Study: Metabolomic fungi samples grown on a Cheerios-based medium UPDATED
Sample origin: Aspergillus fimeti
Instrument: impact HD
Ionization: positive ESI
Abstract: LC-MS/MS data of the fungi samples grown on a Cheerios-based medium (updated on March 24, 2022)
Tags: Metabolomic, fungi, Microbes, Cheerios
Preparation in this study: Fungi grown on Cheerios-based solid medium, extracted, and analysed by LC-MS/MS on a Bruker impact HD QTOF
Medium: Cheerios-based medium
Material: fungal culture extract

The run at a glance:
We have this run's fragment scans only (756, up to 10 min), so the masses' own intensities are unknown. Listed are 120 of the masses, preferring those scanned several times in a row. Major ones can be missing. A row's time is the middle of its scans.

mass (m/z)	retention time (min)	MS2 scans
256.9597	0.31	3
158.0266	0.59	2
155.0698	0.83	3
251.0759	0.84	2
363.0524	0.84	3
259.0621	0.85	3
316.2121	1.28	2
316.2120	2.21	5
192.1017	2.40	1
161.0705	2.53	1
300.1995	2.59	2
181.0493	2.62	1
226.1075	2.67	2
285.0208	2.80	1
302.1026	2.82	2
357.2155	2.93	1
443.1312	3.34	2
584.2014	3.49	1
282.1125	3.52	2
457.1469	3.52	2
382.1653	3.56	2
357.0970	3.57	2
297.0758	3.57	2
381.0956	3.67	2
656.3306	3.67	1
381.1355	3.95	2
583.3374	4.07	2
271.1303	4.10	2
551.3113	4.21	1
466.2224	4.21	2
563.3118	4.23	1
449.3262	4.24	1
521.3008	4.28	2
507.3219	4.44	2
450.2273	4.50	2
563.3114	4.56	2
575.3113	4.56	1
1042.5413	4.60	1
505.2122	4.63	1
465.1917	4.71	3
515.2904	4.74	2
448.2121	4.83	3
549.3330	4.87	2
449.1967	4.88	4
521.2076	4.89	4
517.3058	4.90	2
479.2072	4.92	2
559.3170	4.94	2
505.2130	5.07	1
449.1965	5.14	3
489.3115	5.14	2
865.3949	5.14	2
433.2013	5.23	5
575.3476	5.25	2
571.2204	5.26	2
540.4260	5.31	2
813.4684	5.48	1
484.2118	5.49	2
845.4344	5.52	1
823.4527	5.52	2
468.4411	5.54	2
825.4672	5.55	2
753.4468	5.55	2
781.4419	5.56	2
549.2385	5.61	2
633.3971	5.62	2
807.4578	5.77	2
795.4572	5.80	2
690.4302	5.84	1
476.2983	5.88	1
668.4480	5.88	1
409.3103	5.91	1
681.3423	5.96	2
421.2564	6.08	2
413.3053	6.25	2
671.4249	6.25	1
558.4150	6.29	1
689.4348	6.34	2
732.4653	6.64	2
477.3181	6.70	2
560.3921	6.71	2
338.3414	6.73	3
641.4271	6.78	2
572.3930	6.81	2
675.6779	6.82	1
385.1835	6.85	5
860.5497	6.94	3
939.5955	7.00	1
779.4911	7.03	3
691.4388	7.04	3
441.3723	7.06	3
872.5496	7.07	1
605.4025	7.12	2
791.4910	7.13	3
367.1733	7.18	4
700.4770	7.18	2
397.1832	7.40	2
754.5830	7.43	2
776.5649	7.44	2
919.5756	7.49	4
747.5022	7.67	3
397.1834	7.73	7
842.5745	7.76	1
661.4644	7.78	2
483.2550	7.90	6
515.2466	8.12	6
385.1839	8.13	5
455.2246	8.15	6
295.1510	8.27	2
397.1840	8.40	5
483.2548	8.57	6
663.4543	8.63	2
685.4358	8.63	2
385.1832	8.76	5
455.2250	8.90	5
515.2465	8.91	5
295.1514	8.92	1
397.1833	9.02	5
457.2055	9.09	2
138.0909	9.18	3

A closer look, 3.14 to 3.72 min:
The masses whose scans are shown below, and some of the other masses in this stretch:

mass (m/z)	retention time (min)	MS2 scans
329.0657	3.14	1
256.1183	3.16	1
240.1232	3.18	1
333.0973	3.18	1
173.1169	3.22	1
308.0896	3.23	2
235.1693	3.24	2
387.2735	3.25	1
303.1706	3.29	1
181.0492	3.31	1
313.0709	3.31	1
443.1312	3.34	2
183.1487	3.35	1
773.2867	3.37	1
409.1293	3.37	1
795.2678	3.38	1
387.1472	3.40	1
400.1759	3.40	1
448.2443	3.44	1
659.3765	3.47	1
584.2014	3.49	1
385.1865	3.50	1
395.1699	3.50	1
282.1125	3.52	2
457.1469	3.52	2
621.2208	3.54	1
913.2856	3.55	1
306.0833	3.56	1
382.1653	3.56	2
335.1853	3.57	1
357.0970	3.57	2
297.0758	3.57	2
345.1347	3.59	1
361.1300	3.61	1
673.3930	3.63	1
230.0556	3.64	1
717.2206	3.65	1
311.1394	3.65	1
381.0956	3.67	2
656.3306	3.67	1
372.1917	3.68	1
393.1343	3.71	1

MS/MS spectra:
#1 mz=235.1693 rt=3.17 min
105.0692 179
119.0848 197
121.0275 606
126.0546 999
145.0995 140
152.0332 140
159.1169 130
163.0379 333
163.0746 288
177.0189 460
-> Ion formula probably C15H23O2+. Much of the strong signal is not assigned to this ion.

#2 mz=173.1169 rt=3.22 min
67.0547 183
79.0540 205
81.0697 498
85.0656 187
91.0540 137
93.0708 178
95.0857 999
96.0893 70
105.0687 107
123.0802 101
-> C9H17O3+; most likely C9H16O3 as [M+H]+. No structure assigned.
Annotated peaks: m/z 123.0802 C8H11O+; m/z 105.0687 C8H9+; m/z 95.0857 C7H11+ (C2H6O3 lost); m/z 91.0540 C7H7+; m/z 85.0656 C5H9O+ (C4H8O2 lost); m/z 81.0697 C6H9+ (C3H8O3 lost); m/z 79.0540 C6H7+; m/z 67.0547 C5H7+ (C4H10O3 lost)

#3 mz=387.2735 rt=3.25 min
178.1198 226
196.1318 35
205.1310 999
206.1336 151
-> Composition C20H36N4NaO2+; not identified further.
Annotated peaks: m/z 205.1310 C10H18N2NaO+ (C10H18N2O lost); m/z 178.1198 C9H17NNaO+

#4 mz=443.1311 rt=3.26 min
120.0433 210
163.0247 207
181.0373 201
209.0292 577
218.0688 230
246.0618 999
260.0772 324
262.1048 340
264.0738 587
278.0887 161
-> C19H19N6O7+; most likely C19H18N6O7 as [M+H]+. No structure assigned. Likely class: Pteridines and derivatives.
Annotated peaks: m/z 278.0887 C11H12N5O4+ (C8H7NO3 lost); m/z 264.0738 C12H12N2O5+•; m/z 262.1048 C12H14N4O3+•; m/z 260.0772 C11H10N5O3+ (C8H9NO4 lost); m/z 246.0618 C10H8N5O3+ (C9H11NO4 lost); m/z 218.0688 C11H10N2O3+•; m/z 209.0292 C7H5N4O4+; m/z 120.0433 C7H6NO+
Ranked candidates for C19H18N6O7 [M+H]+: 0.39 Terrelumamide B, COC(=O)c1ccccc1NC(=O)C(CO)NC(=O)c1cnc2c(n1)c(=O)[nH]c(=O)n2C; 0.16 Penilumamide K, CC(O)C(NC(=O)c1cnc2c(n1)c(=O)[nH]c(=O)n2C)C(=O)Nc1ccccc1C(=O)O; 0.06 Penilumamide H, Cn1c(=O)c2nc(C(=O)NC(CO)C(=O)Nc3ccccc3C(=O)O)cnc2n(C)c1=O; 0.39 not listed

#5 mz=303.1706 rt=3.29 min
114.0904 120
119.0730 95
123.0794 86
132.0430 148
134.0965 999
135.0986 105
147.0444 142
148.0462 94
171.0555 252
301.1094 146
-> Ion formula probably C17H23N2O3+.
Annotated peaks: m/z 171.0555 C10H7N2O+ (C7H16O2 lost); m/z 147.0444 C9H7O2+ (C8H16N2O lost); m/z 134.0965 C9H12N+ (C8H11NO3 lost); m/z 123.0794 C8H11O+ (C9H12N2O2 lost); m/z 114.0904 C6H12NO+ (C11H11NO2 lost)

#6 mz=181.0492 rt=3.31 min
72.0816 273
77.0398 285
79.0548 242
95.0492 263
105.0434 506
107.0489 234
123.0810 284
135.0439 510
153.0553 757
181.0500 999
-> Composition C9H9O4+; not identified further.
Annotated peaks: m/z 181.0500 precursor; m/z 153.0553 C8H9O3+ (CO lost); m/z 135.0439 C8H7O2+ (CH2O2 lost); m/z 107.0489 C7H7O+ (C2H2O3 lost); m/z 95.0492 C6H7O+ (C3H2O3 lost); m/z 79.0548 C6H7+ (C3H2O4 lost)

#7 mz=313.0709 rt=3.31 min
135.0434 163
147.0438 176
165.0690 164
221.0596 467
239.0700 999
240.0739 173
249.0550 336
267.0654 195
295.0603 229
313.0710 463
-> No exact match. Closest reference: a known compound, O=C1OC(=Cc2ccc(O)cc2)C(=O)C1c1ccc(O)cc1 ([M+H]+ 297.0757), shifted by +15.9949 (+O). Likely C17H12O6, observed as [M+H]+. Suggests an extra oxygen (hydroxylated or oxidized form). The formula is firmer than the structure.
Annotated peaks: m/z 313.0710 precursor; m/z 295.0603 C17H11O5+ (H2O lost); m/z 267.0654 C16H11O4+ (CH2O2 lost); m/z 249.0550 C16H9O3+ (CH2O2 + H2O lost); m/z 239.0700 C15H11O3+ (C2H2O3 lost); m/z 221.0596 C15H9O2+ (C2H4O4 lost); m/z 165.0690 C13H9+ (C4H4O6 lost); m/z 147.0438 C9H7O2+ (C8H6O4 lost); m/z 135.0434 C8H7O2+ (C9H6O4 lost)

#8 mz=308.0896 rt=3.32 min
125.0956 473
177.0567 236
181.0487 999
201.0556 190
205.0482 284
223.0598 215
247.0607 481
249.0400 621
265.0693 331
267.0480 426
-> Ion formula probably C16H15NNaO4+.
Annotated peaks: m/z 249.0400 C13H8NNaO3+•; m/z 247.0607 C14H10NNaO2+•; m/z 223.0598 C12H10NNaO2+•; m/z 205.0482 C11H9O4+ (C5H6NNa lost); m/z 181.0487 C9H9O4+ (C7H6NNa lost); m/z 177.0567 C13H7N+•

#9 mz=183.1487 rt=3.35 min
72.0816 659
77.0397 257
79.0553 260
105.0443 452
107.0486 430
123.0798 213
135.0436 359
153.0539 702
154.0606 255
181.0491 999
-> Composition C10H19N2O+; not identified further. This scan alone may not settle the call. Much of the strong signal is not assigned to this ion.

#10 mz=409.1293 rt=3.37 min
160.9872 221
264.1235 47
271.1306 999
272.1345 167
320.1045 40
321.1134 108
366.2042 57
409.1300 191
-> C18H26NaO7S+; most likely C18H26O7S as [M+Na]+. No structure assigned. This ion alone may not settle the call.
Annotated peaks: m/z 409.1300 precursor; m/z 321.1134 C15H22NaO4S+ (C3H4O3 lost); m/z 271.1306 C15H20NaO3+ (C3H6O4S lost); m/z 160.9872 C3H6NaO4S+

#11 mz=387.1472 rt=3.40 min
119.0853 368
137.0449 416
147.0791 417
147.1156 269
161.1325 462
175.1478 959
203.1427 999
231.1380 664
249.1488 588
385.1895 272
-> Elutes with scan 10, and the two masses fit one molecule, C18H26O7S, as [M+Na]+ there and [M+H]+ here. That would make the ion C18H27O7S+.
Annotated peaks: m/z 249.1488 C15H21O3+ (C3H6O4S lost); m/z 231.1380 C15H19O2+ (C3H8O5S lost); m/z 203.1427 C14H19O+ (C4H8O6S lost); m/z 175.1478 C13H19+; m/z 161.1325 C12H17+; m/z 147.1156 C11H15+; m/z 137.0449 C4H9O5+; m/z 119.0853 C9H11+

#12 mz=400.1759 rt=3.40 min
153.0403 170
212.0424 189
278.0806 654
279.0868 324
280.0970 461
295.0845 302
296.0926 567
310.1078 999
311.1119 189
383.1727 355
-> Ion formula probably C22H26NO6+.

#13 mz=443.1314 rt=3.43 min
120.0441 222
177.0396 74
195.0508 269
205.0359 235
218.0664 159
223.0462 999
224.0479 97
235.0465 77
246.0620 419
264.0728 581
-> [M+H]+ of C19H18N6O7, probably Terrelumamide B, COC(=O)c1ccccc1NC(=O)C(CO)NC(=O)c1cnc2c(n1)c(=O)[nH]c(=O)n2C. Likely class: Pteridines and derivatives.
Annotated peaks: m/z 264.0728 C10H10N5O4+ from *C(CO)NC(=O)c1cnc2c(n1)c(=O)[nH]c(=O)n2C; m/z 246.0620 C10H8N5O3+ (C9H11NO4 lost); m/z 235.0465 C9H7N4O4+; m/z 223.0462 C8H7N4O4+; m/z 205.0359 C8H5N4O3+ from *C(=O)c1cnc2c(n1)c(=O)[nH]c(=O)n2C; m/z 195.0508 C7H7N4O3+; m/z 120.0441 C7H6NO+
Ranked candidates for C19H18N6O7 [M+H]+: 0.71 Terrelumamide B, COC(=O)c1ccccc1NC(=O)C(CO)NC(=O)c1cnc2c(n1)c(=O)[nH]c(=O)n2C; 0.29 not listed

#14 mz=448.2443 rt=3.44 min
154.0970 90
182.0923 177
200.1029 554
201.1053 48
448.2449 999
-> Fragments with one fitting formula: 154.0970 C7H12N3O+. Candidate ion formulas, none certain: C23H34N3O6+, score 0.47. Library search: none.

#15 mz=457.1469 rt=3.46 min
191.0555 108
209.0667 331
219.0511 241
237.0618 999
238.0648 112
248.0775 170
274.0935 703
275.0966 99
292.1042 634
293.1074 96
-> C20H21N6O7+; most likely C20H20N6O7 as [M+H]+. No structure assigned. This scan alone may not settle the call.
Annotated peaks: m/z 292.1042 C12H14N5O4+ (C8H7NO3 lost); m/z 274.0935 C12H12N5O3+ (C8H9NO4 lost); m/z 248.0775 C10H10N5O3+; m/z 237.0618 C9H9N4O4+; m/z 219.0511 C9H7N4O3+; m/z 209.0667 C8H9N4O3+
Ranked candidates for C20H20N6O7 [M+H]+: 0.36 Terrelumamide A, COC(=O)c1ccccc1NC(=O)C(NC(=O)c1cnc2c(n1)c(O)nc(=O)n2C)C(C)O; 0.12 Isoterrelumamide A, COC(=O)c1ccccc1NC(=O)C(NC(=O)c1cnc2nc(O)n(C)c(=O)c2n1)C(C)O; 0.52 not listed

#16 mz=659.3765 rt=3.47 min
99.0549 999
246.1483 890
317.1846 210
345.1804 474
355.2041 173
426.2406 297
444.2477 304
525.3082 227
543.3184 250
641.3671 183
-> Fragments with one fitting formula: 99.0549 C4H7N2O+. No formula scored well. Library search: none.

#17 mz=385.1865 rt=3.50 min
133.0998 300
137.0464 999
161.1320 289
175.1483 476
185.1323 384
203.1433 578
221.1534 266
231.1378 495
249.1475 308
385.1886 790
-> Fragments with one fitting formula: 161.1320 C12H17+. Candidate ion formulas, none certain: C20H25N4O4+, score 0.10. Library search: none.

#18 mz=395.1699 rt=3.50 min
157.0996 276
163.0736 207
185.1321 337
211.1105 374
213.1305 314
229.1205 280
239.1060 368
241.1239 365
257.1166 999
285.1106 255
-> Ion formula probably C20H27O8+. This ion alone may not settle the call.

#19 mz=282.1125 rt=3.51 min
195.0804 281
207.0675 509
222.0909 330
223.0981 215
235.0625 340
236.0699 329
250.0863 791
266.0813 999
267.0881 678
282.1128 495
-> Composition C17H16NO3+; not identified further.
Annotated peaks: m/z 282.1128 precursor; m/z 267.0881 C16H13NO3+•; m/z 266.0813 C16H12NO3+ (CH4 lost); m/z 250.0863 C16H12NO2+ (CH4O lost); m/z 236.0699 C15H10NO2+ (C2H6O lost); m/z 235.0625 C15H9NO2+•; m/z 223.0981 C15H13NO+•; m/z 222.0909 C15H12NO+ (C2H4O2 lost); m/z 207.0675 C14H9NO+•; m/z 195.0804 C14H11O+ (C3H5NO2 lost)

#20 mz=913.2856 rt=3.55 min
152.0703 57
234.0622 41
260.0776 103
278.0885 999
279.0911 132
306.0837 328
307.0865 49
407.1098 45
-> C40H41N12O14+; most likely C20H20N6O7 as [2M+H]+. No structure assigned. This ion alone may not settle the call.
Annotated peaks: m/z 260.0776 C11H10N5O3+; m/z 234.0622 C9H8N5O3+; m/z 152.0703 C8H10NO2+

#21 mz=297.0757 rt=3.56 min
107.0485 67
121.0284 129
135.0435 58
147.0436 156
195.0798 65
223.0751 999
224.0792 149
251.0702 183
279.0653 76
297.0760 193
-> Level 2: C17H12O5 | [M+H]+ | c1cc(C=C2OC(=O)C(c3ccc(O)cc3)C2=O)ccc1O.
Annotated peaks: m/z 297.0760 precursor; m/z 279.0653 C17H11O4+ (H2O lost); m/z 251.0702 C16H11O3+ (CH2O2 lost); m/z 223.0751 C15H11O2+ (C2H2O3 lost); m/z 195.0798 C14H11O+ (C3H2O4 lost); m/z 147.0436 C9H7O2+ coumaroyl acylium; m/z 135.0435 C8H7O2+ (C9H6O3 lost); m/z 121.0284 C7H5O2+ (C10H8O3 lost); m/z 107.0485 C7H7O+ (C10H6O4 lost)

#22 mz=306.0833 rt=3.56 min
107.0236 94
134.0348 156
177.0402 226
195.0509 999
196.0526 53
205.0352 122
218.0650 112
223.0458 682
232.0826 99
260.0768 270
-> Precursor loses CH2O2 to 260.0768, C5H7NO3 to 177.0402. Candidate ion formulas, none certain: C12H20NO4S2+, score 0.17. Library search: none.

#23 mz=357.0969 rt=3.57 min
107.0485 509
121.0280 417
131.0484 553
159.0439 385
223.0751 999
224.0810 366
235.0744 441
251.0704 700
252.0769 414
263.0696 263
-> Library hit: Butyrolactone II; C19H16O7; [M+H]+; COC(=O)C1(Cc2ccc(O)cc2)OC(=O)C(O)=C1c1ccc(O)cc1. The spectrum does not separate it from COC(=O)C1(Cc2ccc(O)cc2)OC(=O)C(=O)C1c1ccc(O)cc1. (Lipids and lipid-like molecules > Fatty Acyls).
Annotated peaks: m/z 263.0696 C17H11O3+ (C2H6O4 lost); m/z 252.0769 C16H12O3+•; m/z 251.0704 C16H11O3+ (C3H6O4 lost); m/z 235.0744 C16H11O2+ (C3H6O5 lost); m/z 223.0751 C15H11O2+ (C4H6O5 lost); m/z 159.0439 C10H7O2+ (C9H10O5 lost); m/z 131.0484 C9H7O+; m/z 121.0280 C7H5O2+; m/z 107.0485 C7H7O+

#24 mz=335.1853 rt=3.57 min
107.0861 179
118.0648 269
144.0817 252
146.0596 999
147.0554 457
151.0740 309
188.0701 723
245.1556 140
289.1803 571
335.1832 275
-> Ion formula probably C19H27O5+. Much of the strong signal is not assigned to this ion.

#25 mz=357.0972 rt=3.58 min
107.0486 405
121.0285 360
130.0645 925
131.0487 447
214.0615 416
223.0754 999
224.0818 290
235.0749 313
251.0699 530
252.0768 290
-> [M+H]+ of C19H16O7; a weak lead is Butyrolactone II, COC(=O)C1(Cc2ccc(O)cc2)OC(=O)C(O)=C1c1ccc(O)cc1 or something close to it.
Annotated peaks: m/z 252.0768 C16H12O3+•; m/z 251.0699 C16H11O3+ (C3H6O4 lost); m/z 235.0749 C16H11O2+ (C3H6O5 lost); m/z 224.0818 C15H12O2+•; m/z 223.0754 C15H11O2+ (C4H6O5 lost); m/z 214.0615 C13H10O3+•; m/z 131.0487 C9H7O+; m/z 121.0285 C7H5O2+; m/z 107.0486 C7H7O+
Ranked candidates for C19H16O7 [M+H]+: 0.38 Butyrolactone II, COC(=O)C1(Cc2ccc(O)cc2)OC(=O)C(O)=C1c1ccc(O)cc1; 0.62 not listed

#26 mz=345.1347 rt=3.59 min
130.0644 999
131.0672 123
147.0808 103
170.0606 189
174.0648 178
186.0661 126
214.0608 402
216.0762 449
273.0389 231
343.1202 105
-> [M+H]+ of C20H16N4O2; a weak lead is Glyantrypine, O=C1NCc2nc3ccccc3c(=O)n2C1Cc1c[nH]c2ccccc12 or something close to it. Likely class: Diazanaphthalenes.
Annotated peaks: m/z 216.0762 C11H10N3O2+ (C9H7N lost); m/z 214.0608 C11H8N3O2+ (C9H9N lost); m/z 186.0661 C10H8N3O+ (C10H9NO lost); m/z 174.0648 C9H8N3O+ (C11H9NO lost); m/z 170.0606 C11H8NO+ (C9H9N3O lost); m/z 147.0808 C10H11O+ (C10H6N4O lost); m/z 130.0644 C9H8N+
Ranked candidates for C20H16N4O2 [M+H]+: 0.32 Glyantrypine, O=C1NCc2nc3ccccc3c(=O)n2C1Cc1c[nH]c2ccccc12; 0.06 O=C1Cn2c(nc3ccccc3c2=O)C(Cc2c[nH]c3ccccc23)N1; 0.05 O=C1NCc2nc3ccccc3c(=O)n2C1Cc1cc2ccccc2[nH]1; 0.57 not listed

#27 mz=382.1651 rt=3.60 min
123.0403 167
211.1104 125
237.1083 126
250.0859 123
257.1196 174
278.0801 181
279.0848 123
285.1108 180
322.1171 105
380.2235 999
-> Composition C22H24NO5+; not identified further. This scan alone may not settle the call. Much of the strong signal is not assigned to this ion.

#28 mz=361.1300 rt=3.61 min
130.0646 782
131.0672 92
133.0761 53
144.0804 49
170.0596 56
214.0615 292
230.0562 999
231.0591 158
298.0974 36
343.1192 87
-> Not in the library, but it fragments like oxoglyantrypine (O=C1NC(=O)C(Cc2c[nH]c3ccccc23)n2c1nc1ccccc1c2=O) offset by +2.0157 = +H2. That gives C20H16N4O3 ([M+H]+). The link is tentative.
Annotated peaks: m/z 230.0562 C11H8N3O3+ (C9H9N lost); m/z 130.0646 C9H8N+

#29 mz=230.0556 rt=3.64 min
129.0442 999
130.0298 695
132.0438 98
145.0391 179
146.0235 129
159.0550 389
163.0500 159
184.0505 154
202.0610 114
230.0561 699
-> Composition C11H8N3O3+; not identified further.
Annotated peaks: m/z 230.0561 precursor; m/z 202.0610 C10H8N3O2+ (CO lost); m/z 184.0505 C10H6N3O+ (CH2O2 lost); m/z 163.0500 C8H7N2O2+ (C3HNO lost); m/z 159.0550 C9H7N2O+ (C2HNO2 lost); m/z 145.0391 C8H5N2O+ (C3H3NO2 lost); m/z 132.0438 C8H6NO+ (C3H2N2O2 lost); m/z 129.0442 C8H5N2+ (C3H3NO3 lost)

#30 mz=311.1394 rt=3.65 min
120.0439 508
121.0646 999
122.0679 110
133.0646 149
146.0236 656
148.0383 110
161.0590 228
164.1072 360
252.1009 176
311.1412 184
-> [M+H]+ of C18H18N2O3, probably COc1ccc(CC2C(=O)Nc3ccccc3C(=O)N2C)cc1. Likely class: Benzodiazepines.
Annotated peaks: m/z 311.1412 precursor; m/z 252.1009 C16H14NO2+ (C2H5NO lost); m/z 164.1072 C10H14NO+ (C8H5NO2 lost); m/z 161.0590 C10H9O2+ (C8H10N2O lost); m/z 148.0383 C8H6NO2+ (C10H13NO lost); m/z 133.0646 C9H9O+ (C9H10N2O2 lost); m/z 121.0646 C8H9O+ methoxybenzyl; m/z 120.0439 C7H6NO+ (C11H13NO2 lost)
Ranked candidates for C18H18N2O3 [M+H]+: 0.82 COc1ccc(CC2C(=O)Nc3ccccc3C(=O)N2C)cc1; 0.18 not listed

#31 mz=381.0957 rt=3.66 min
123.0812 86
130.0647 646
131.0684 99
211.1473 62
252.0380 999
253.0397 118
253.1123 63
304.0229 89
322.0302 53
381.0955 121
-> [M+Na]+ of C20H14N4O3, probably oxoglyantrypine, O=C1NC(=O)C(Cc2c[nH]c3ccccc23)n2c1nc1ccccc1c2=O.
Annotated peaks: m/z 381.0955 precursor; m/z 252.0380 C11H7N3NaO3+ (C9H7N lost); m/z 130.0647 C9H8N+ indolylmethyl (quinolinium)
Ranked candidates for C20H14N4O3 [M+Na]+: 0.76 oxoglyantrypine, O=C1NC(=O)C(Cc2c[nH]c3ccccc23)n2c1nc1ccccc1c2=O; 0.24 not listed

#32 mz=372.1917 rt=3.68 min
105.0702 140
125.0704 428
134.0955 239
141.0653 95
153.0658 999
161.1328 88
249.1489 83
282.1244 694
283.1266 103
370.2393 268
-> C20H26N3O4+; most likely C20H25N3O4 as [M+H]+. No structure assigned.
Annotated peaks: m/z 282.1244 C18H18O3+•; m/z 249.1489 C15H21O3+ (C5H5N3O lost); m/z 161.1328 C12H17+; m/z 153.0658 C7H9N2O2+; m/z 141.0653 C6H9N2O2+; m/z 134.0955 C9H12N+; m/z 125.0704 C6H9N2O+; m/z 105.0702 C8H9+
Ranked candidates for C20H25N3O4 [M+H]+: 0.14 COc1nc(C)c(=O)[nH]c1Cc1c[nH]c2c(CC(O)C(C)(C)O)cccc12 (in silico); 0.86 not listed

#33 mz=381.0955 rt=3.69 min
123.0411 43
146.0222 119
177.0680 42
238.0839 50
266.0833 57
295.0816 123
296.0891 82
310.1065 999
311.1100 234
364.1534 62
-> Ion formula probably C20H14N4NaO3+. This scan alone may not settle the call.

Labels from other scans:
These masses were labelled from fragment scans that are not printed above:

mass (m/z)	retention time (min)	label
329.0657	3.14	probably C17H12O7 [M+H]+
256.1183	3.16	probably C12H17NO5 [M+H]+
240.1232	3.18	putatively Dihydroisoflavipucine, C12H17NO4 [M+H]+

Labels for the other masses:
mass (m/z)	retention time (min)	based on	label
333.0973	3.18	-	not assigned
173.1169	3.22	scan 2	probably C9H16O3 [M+H]+
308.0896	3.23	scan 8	tentatively C16H15NNaO4+
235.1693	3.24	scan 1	tentatively C15H23O2+ (the spectrum may be mixed)
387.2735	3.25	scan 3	C20H36N4NaO2+
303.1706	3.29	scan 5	tentatively C17H23N2O3+
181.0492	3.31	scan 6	C9H9O4+
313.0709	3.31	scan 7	probably C17H12O6 [M+H]+
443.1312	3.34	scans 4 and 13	likely Terrelumamide B, C19H18N6O7 [M+H]+
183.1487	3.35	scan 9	probably C10H19N2O+ (the spectrum may be mixed)
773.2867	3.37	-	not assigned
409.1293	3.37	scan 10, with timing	probably [M+Na]+ of the molecule that gives 387.1472 (C18H26O7S)
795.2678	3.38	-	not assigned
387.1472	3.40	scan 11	probably C18H26O7S [M+H]+
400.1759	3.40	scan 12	tentatively C22H26NO6+
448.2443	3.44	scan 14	not assigned
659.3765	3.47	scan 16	not assigned
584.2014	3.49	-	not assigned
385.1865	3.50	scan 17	not assigned
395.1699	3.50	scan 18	tentatively C20H27O8+
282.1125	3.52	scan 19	C17H16NO3+
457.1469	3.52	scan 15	probably C20H20N6O7 [M+H]+
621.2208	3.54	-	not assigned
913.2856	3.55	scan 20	probably C20H20N6O7 [2M+H]+
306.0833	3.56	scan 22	not assigned
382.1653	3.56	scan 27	probably C22H24NO5+ (the spectrum may be mixed)
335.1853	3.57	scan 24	tentatively C19H27O5+ (the spectrum may be mixed)
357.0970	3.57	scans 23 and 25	putatively Butyrolactone II or an isomer, C19H16O7 [M+H]+
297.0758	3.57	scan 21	putatively O=C1OC(=Cc2ccc(O)cc2)C(=O)C1c1ccc(O)cc1, C17H12O5 [M+H]+
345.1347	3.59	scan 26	tentatively Glyantrypine or an isomer, C20H16N4O2 [M+H]+
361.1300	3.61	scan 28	probably C20H16N4O3 [M+H]+
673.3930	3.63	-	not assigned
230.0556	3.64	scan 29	C11H8N3O3+
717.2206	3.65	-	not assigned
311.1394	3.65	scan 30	likely COc1ccc(CC2C(=O)Nc3ccccc3C(=O)N2C)cc1, C18H18N2O3 [M+H]+
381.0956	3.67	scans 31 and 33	likely oxoglyantrypine, C20H14N4O3 [M+Na]+
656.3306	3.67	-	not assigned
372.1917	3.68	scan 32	probably C20H25N3O4 [M+H]+
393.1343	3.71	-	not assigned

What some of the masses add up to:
- At 3.40 min, 2 masses probably come from one molecule, C18H26O7S: 387.1472 [M+H]+ and 409.1293 [M+Na]+.